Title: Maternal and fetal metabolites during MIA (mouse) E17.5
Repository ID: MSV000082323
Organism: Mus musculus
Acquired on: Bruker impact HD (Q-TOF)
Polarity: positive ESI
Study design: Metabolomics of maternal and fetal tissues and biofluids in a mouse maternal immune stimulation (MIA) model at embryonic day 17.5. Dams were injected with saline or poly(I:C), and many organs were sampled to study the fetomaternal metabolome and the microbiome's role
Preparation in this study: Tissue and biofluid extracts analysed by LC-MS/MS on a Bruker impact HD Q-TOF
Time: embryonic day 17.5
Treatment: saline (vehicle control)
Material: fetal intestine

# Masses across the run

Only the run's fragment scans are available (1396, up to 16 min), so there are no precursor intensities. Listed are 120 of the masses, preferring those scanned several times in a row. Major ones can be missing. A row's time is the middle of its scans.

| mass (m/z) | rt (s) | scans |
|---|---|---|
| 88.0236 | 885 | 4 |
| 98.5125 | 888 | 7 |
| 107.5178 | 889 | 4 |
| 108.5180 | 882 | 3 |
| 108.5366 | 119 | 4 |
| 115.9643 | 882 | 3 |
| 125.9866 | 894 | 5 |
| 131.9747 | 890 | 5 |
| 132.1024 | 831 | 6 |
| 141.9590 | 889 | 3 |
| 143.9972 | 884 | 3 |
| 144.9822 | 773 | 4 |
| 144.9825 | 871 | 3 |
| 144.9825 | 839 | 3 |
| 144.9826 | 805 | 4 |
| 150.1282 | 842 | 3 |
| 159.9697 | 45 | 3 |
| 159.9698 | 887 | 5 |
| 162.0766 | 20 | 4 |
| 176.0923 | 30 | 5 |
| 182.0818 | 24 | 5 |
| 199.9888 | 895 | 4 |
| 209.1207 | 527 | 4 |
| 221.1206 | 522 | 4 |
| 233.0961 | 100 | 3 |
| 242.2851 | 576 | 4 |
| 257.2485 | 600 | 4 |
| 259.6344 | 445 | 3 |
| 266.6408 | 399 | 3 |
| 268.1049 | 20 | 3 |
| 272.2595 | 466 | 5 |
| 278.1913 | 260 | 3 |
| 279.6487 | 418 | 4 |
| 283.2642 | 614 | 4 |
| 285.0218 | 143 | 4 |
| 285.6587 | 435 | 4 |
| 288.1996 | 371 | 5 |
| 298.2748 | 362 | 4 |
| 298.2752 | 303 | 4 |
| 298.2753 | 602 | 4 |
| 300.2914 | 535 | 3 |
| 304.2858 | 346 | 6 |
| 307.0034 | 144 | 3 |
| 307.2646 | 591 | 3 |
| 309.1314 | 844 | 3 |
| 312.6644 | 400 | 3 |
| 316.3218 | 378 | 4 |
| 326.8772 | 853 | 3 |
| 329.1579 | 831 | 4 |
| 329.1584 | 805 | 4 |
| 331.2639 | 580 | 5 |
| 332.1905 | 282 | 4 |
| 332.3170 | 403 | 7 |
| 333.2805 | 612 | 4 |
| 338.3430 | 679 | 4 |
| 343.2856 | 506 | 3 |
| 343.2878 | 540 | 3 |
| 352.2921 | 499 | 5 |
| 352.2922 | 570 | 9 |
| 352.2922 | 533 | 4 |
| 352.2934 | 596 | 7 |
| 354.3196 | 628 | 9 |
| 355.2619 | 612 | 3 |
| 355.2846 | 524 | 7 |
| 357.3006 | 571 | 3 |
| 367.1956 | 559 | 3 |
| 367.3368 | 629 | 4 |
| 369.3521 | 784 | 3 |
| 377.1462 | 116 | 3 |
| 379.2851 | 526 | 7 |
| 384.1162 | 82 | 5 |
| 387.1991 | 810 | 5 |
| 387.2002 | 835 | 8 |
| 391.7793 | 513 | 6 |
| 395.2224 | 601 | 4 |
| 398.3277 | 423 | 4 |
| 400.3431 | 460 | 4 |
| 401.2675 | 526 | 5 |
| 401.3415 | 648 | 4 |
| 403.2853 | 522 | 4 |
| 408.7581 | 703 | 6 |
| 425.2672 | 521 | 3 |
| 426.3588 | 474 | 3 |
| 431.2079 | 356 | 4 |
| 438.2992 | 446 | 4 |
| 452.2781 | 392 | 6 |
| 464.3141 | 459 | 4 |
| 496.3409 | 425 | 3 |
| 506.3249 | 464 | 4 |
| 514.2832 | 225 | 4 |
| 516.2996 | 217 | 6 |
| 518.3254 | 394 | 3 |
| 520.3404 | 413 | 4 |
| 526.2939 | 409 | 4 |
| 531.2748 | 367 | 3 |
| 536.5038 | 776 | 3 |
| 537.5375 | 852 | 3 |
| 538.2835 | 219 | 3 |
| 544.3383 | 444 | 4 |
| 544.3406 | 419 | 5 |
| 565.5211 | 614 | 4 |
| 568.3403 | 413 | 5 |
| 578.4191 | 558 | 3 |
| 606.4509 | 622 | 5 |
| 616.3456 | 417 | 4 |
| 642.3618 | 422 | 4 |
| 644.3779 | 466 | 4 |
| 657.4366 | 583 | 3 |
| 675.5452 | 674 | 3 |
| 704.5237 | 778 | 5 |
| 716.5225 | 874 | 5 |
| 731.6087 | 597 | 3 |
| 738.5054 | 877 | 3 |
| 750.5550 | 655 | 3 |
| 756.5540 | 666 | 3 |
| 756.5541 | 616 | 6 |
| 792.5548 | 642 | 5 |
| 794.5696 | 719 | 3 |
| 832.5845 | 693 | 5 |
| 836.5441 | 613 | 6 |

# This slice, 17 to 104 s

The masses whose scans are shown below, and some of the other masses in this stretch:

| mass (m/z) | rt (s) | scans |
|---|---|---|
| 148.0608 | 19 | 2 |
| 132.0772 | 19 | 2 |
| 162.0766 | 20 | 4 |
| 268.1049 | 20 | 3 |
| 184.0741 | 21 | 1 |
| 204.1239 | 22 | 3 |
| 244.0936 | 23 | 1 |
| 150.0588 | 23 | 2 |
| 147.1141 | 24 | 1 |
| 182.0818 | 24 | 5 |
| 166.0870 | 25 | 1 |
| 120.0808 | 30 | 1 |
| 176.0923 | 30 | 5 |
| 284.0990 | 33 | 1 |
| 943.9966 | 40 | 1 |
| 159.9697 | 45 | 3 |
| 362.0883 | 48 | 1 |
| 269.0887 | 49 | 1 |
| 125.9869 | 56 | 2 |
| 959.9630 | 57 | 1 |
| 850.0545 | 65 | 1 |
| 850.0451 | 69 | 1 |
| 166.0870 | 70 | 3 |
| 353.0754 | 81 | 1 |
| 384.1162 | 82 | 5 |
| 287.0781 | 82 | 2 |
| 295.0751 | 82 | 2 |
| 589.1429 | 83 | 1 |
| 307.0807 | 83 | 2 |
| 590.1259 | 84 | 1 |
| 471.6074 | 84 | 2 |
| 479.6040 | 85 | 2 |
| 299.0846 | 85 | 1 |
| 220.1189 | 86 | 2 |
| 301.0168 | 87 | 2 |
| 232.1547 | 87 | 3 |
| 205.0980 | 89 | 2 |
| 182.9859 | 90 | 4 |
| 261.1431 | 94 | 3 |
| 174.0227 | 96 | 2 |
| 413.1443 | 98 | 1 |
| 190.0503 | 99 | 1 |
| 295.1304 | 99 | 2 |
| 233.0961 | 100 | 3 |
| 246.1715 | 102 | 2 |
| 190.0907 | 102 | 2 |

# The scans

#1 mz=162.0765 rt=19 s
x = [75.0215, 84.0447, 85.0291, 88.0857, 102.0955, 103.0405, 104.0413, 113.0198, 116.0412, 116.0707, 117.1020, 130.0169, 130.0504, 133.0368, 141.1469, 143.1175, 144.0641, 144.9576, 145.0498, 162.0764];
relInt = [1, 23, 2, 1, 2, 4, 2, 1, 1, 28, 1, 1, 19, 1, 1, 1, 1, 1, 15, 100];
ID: [M+H]+ of Glutamic acid gamma methyl ester (C6H11NO4); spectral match. COC(=O)CCC(N)C(=O)O.
Peaks:
  84.0447 C4H6NO+ (C2H6O3 lost)
  85.0291 C4H5O2+ (C2H7NO2 lost)
  116.0707 C5H10NO2+ (CH2O2 lost)
  130.0504 C5H8NO3+ (CH4O lost)
  145.0498 C6H9O4+ (NH3 lost)
  162.0764 C6H12NO4+ (precursor)

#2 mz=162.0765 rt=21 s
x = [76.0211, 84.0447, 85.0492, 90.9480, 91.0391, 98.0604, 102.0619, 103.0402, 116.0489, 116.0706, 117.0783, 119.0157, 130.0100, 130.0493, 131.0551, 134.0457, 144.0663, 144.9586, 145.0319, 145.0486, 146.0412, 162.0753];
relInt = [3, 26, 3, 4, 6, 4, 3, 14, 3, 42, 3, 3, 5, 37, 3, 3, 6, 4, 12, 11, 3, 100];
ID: Likely formula C6H11NO4 ([M+H]+, ion C6H12NO4+). Class: Carboxylic acids and derivatives.
Peaks:
  84.0447 C4H6NO+ (C2H6O3 lost)
  91.0391 C3H7O3+ (C3H5NO lost)
  98.0604 C5H8NO+ (CH2O2 + H2O lost)
  116.0706 C5H10NO2+ (CH2O2 lost)
  130.0493 C5H8NO3+ (CH4O lost)
  134.0457 C4H8NO4+ (C2H4 lost)
  144.0663 C6H10NO3+ (H2O lost)
  162.0753 C6H12NO4+ (precursor)

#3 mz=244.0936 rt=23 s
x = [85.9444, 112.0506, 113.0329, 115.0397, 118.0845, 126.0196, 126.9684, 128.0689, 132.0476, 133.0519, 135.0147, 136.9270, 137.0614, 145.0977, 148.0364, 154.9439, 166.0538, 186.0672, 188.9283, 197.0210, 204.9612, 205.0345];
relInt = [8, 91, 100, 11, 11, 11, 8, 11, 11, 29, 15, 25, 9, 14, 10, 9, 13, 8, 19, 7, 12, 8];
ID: Likely formula C9H13N3O5 ([M+H]+, ion C9H14N3O5+).

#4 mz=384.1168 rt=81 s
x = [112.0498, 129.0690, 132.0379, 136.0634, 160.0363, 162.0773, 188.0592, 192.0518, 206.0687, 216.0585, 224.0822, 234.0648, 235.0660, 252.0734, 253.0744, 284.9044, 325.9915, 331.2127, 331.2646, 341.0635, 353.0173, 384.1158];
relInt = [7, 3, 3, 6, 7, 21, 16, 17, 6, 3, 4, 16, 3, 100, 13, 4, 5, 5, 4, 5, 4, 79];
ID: Tentative: S-N6-succinyladenosine (C14H17N5O8, [M+H]+), O=C(O)CC(Nc1ncnc2c1ncn2C1OC(CO)C(O)C1O)C(=O)O, or a close isomer.
Peaks:
  188.0592 C10H8N2O2+•
  192.0518 C7H6N5O2+
  234.0648 C11H10N2O4+•
  252.0734 C9H10N5O4+
  384.1158 C14H18N5O8+ (precursor)

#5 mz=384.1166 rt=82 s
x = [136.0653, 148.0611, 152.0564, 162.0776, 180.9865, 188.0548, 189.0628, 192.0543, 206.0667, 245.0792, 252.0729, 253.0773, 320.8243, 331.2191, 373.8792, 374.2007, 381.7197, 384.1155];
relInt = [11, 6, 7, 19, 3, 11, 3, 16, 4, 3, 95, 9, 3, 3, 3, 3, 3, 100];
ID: Formula C14H17N5O8, ion [M+H]+. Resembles S-N6-succinyladenosine (O=C(O)CC(Nc1ncnc2c1ncn2C1OC(CO)C(O)C1O)C(=O)O) but not peak for peak; possibly an isomer. Belongs to Nucleosides, nucleotides, and analogues > Purine nucleosides.
Peaks:
  162.0776 C7H8N5+
  188.0548 C7H10NO5+
  192.0543 C9H8N2O3+•
  252.0729 C9H10N5O4+
  384.1155 C14H18N5O8+ (precursor)

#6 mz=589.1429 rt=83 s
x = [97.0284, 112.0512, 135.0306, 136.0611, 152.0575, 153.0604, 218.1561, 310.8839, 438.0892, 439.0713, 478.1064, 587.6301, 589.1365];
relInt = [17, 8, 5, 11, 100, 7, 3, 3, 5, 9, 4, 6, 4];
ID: Likely formula C19H25N8O12P ([M+H]+, ion C19H26N8O12P+).
Peaks:
  97.0284 C5H5O2+
  112.0512 C4H6N3O+
  135.0306 C5H3N4O+
  152.0575 C5H6N5O+
  439.0713 C10H16N8O10P+
  589.1365 C19H26N8O12P+ (precursor)

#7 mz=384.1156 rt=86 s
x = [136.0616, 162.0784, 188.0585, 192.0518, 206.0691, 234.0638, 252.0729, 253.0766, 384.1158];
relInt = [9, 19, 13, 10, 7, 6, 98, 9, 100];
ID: [M+H]+ of S-N6-succinyladenosine (C14H17N5O8); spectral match. O=C(O)CC(Nc1ncnc2c1ncn2C1OC(CO)C(O)C1O)C(=O)O Isomers are not excluded. Compound class: Nucleosides, nucleotides, and analogues / Purine nucleosides.
Peaks:
  162.0784 C7H8N5+
  188.0585 C10H8N2O2+•
  192.0518 C7H6N5O2+
  252.0729 C9H10N5O4+ (*n1cnc2c(NC(CC(=O)O)C(=O)O)ncnc21)
  384.1158 C14H18N5O8+ (precursor)

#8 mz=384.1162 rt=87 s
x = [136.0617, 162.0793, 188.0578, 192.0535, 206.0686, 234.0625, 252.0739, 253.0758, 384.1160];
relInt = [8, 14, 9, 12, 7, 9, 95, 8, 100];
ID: S-N6-succinyladenosine, C14H17N5O8, [M+H]+, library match (level 2). SMILES O=C(O)CC(Nc1ncnc2c1ncn2C1OC(CO)C(O)C1O)C(=O)O.
Peaks:
  162.0793 C9H10N2O+•
  188.0578 C8H6N5O+
  192.0535 C9H8N2O3+•
  252.0739 C9H10N5O4+ (*n1cnc2c(NC(CC(=O)O)C(=O)O)ncnc21)
  384.1160 C14H18N5O8+ (precursor)

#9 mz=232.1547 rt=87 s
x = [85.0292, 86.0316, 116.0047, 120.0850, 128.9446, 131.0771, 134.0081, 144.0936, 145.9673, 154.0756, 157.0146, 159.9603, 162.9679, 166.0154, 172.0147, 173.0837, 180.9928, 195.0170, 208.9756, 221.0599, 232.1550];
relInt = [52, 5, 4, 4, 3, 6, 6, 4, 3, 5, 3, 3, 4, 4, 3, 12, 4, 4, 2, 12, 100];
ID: The ion is C11H22NO4+.
Peaks:
  85.0292 C4H5O2+
  232.1550 C11H22NO4+ (precursor)

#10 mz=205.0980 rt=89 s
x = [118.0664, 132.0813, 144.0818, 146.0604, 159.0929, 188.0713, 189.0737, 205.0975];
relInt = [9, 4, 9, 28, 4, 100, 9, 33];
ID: [M+H]+, C11H12N2O2, NC(Cc1c[nH]c2ccccc12)C(=O)O, Tryptophan [level 2] Alternative with the same formula: O=C(O)CNCc1c[nH]c2ccccc12.
Peaks:
  132.0813 C9H10N+ (C2H3NO2 lost)
  144.0818 C10H10N+ (CH3NO2 lost)
  146.0604 C9H8NO+ (C2H5NO lost)
  159.0929 C10H11N2+ (CH2O2 lost)
  188.0713 C11H10NO2+ (NH3 lost)
  205.0975 C11H13N2O2+ (precursor)

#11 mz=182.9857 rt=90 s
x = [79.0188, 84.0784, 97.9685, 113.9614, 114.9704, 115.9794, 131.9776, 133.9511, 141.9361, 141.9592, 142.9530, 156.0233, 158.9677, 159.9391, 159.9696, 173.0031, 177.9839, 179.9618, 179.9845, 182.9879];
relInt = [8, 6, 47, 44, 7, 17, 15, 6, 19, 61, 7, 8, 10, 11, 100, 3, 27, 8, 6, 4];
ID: Likely inorganic or metal-containing ion.

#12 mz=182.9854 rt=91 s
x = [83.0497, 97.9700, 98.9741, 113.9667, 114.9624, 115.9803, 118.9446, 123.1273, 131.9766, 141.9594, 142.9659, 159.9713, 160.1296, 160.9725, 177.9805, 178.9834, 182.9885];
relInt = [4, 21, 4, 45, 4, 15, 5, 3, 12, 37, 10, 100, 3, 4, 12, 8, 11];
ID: Likely inorganic or metal-containing ion.

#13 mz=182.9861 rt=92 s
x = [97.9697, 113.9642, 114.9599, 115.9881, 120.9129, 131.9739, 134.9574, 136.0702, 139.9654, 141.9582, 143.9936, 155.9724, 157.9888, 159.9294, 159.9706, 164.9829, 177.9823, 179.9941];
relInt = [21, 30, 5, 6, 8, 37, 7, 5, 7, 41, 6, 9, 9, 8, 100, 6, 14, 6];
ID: Likely inorganic or metal-containing ion.

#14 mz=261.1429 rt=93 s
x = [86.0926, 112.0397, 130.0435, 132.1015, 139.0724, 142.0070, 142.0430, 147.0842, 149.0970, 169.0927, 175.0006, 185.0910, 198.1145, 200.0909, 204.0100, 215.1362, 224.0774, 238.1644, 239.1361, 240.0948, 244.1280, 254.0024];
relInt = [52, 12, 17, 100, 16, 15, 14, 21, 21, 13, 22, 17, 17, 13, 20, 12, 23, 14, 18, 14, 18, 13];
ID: Formula: undetermined. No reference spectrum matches.

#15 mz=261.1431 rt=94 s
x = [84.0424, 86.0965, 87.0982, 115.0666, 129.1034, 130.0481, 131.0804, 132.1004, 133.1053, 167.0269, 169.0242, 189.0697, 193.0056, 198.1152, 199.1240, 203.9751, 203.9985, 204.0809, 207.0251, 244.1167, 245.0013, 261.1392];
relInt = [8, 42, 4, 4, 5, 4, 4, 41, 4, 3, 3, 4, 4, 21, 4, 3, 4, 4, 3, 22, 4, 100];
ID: Losses from the precursor: NH3 to 244.1167, C5H7NO3 to 132.1004. Low-mass fragments fit 86.0965 C5H12N+. Commonly read as 86.0965 (leucine or isoleucine immonium), though other structures fit. Formula: undetermined. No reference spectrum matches.

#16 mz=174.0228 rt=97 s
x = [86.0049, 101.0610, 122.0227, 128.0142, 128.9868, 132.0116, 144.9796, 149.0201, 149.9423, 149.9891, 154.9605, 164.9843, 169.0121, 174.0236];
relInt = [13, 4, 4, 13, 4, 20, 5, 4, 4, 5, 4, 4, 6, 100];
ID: The ion is C6H8NO3S+. A better scan would help confirm this.

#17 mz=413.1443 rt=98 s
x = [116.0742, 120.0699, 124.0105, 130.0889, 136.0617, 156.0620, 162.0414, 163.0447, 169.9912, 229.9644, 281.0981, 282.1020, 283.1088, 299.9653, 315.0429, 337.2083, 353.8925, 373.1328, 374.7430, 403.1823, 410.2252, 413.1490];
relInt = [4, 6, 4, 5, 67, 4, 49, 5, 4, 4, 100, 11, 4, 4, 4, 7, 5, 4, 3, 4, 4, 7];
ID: Likely metal adduct ion.

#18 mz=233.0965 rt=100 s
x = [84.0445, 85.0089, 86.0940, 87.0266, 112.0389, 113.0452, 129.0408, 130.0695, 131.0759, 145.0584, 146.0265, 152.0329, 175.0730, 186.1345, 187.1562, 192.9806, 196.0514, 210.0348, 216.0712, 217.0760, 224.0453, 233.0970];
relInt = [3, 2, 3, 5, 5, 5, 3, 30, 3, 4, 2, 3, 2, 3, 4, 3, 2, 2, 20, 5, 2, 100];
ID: The ion is C9H17N2O3S+. A better scan would help confirm this.

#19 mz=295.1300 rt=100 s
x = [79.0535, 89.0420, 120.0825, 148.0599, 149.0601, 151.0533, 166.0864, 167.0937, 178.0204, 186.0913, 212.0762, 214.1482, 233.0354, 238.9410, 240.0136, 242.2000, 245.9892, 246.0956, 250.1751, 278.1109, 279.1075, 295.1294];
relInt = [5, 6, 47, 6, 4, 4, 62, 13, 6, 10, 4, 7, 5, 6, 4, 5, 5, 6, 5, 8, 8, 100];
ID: [M+H]+ of C14H18N2O5; best candidate, uncertain: Glutamylphenylalanine, NC(CCC(=O)NC(Cc1ccccc1)C(=O)O)C(=O)O. Class: Carboxylic acids and derivatives.
Possible structures for C14H18N2O5 [M+H]+ (probability):
  Glutamylphenylalanine, NC(CCC(=O)NC(Cc1ccccc1)C(=O)O)C(=O)O: 56%
  CCOC(=O)CNC(=O)NC(Cc1ccccc1)C(=O)O: 4%
  COC(=O)NCCC(=O)NC(Cc1ccccc1)C(=O)O: 3%
  something else: 37%
Peaks:
  79.0535 C6H7+
  148.0599 C5H10NO4+
  149.0601 C9H9O2+
  166.0864 C9H12NO2+
  167.0937 C9H13NO2+•
  186.0913 C12H12NO+
  295.1294 C14H19N2O5+ (precursor)

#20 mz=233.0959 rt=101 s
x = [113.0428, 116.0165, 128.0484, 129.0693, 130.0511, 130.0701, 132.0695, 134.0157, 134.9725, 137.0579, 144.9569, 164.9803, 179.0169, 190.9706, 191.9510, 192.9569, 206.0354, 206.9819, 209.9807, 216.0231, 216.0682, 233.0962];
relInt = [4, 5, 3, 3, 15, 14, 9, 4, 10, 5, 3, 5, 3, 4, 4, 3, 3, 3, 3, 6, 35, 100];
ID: The ion is C9H17N2O3S+. A better scan would help confirm this.

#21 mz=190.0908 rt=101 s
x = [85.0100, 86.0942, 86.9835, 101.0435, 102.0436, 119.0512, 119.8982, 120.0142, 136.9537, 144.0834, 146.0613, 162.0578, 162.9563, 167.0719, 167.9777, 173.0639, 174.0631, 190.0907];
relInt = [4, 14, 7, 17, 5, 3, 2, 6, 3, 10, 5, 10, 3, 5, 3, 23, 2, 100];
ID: The ion is C8H16NO2S+. A better scan would help confirm this.

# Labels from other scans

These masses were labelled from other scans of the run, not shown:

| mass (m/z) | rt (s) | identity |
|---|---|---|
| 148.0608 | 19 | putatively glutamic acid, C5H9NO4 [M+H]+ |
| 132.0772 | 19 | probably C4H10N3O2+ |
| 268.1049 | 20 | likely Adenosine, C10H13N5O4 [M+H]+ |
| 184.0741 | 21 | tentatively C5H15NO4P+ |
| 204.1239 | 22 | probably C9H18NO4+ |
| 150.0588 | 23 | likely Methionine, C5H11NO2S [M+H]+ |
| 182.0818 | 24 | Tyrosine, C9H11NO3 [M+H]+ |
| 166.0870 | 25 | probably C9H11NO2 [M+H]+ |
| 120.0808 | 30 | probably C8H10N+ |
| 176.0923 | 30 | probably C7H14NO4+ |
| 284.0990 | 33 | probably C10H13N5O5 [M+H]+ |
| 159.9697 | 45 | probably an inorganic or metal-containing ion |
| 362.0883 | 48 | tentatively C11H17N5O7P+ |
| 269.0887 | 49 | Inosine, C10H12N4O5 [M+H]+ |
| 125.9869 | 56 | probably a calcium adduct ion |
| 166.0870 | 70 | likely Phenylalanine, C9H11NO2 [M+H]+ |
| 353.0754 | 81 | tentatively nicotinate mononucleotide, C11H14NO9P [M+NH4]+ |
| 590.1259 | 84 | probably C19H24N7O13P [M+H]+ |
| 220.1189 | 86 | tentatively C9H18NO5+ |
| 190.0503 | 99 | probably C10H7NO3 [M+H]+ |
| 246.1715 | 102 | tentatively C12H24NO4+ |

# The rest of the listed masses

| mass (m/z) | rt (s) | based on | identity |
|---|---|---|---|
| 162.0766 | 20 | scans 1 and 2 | putatively Glutamic acid gamma methyl ester, C6H11NO4 [M+H]+ |
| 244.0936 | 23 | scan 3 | probably C9H13N3O5 [M+H]+ |
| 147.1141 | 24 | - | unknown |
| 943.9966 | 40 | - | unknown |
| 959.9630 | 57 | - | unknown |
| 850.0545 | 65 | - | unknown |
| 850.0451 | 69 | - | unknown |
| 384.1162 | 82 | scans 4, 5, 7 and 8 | putatively S-N6-succinyladenosine, C14H17N5O8 [M+H]+ |
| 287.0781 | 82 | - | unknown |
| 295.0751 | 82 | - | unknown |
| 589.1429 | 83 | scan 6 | probably C19H25N8O12P [M+H]+ |
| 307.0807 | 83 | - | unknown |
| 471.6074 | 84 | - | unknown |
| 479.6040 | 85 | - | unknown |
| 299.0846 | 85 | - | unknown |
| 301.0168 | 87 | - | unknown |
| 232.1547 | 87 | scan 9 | C11H22NO4+ |
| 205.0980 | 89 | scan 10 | putatively Tryptophan or an isomer, C11H12N2O2 [M+H]+ |
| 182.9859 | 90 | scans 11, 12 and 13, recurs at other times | probably an inorganic or metal-containing ion (perhaps background, or a peak's tail) |
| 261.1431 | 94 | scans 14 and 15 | unknown |
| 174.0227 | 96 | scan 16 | probably C6H8NO3S+ |
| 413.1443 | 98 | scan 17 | probably a metal adduct ion |
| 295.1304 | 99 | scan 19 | tentatively Glutamylphenylalanine, C14H18N2O5 [M+H]+ |
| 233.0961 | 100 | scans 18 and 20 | probably C9H17N2O3S+ |
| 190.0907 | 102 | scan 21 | probably C8H16NO2S+ |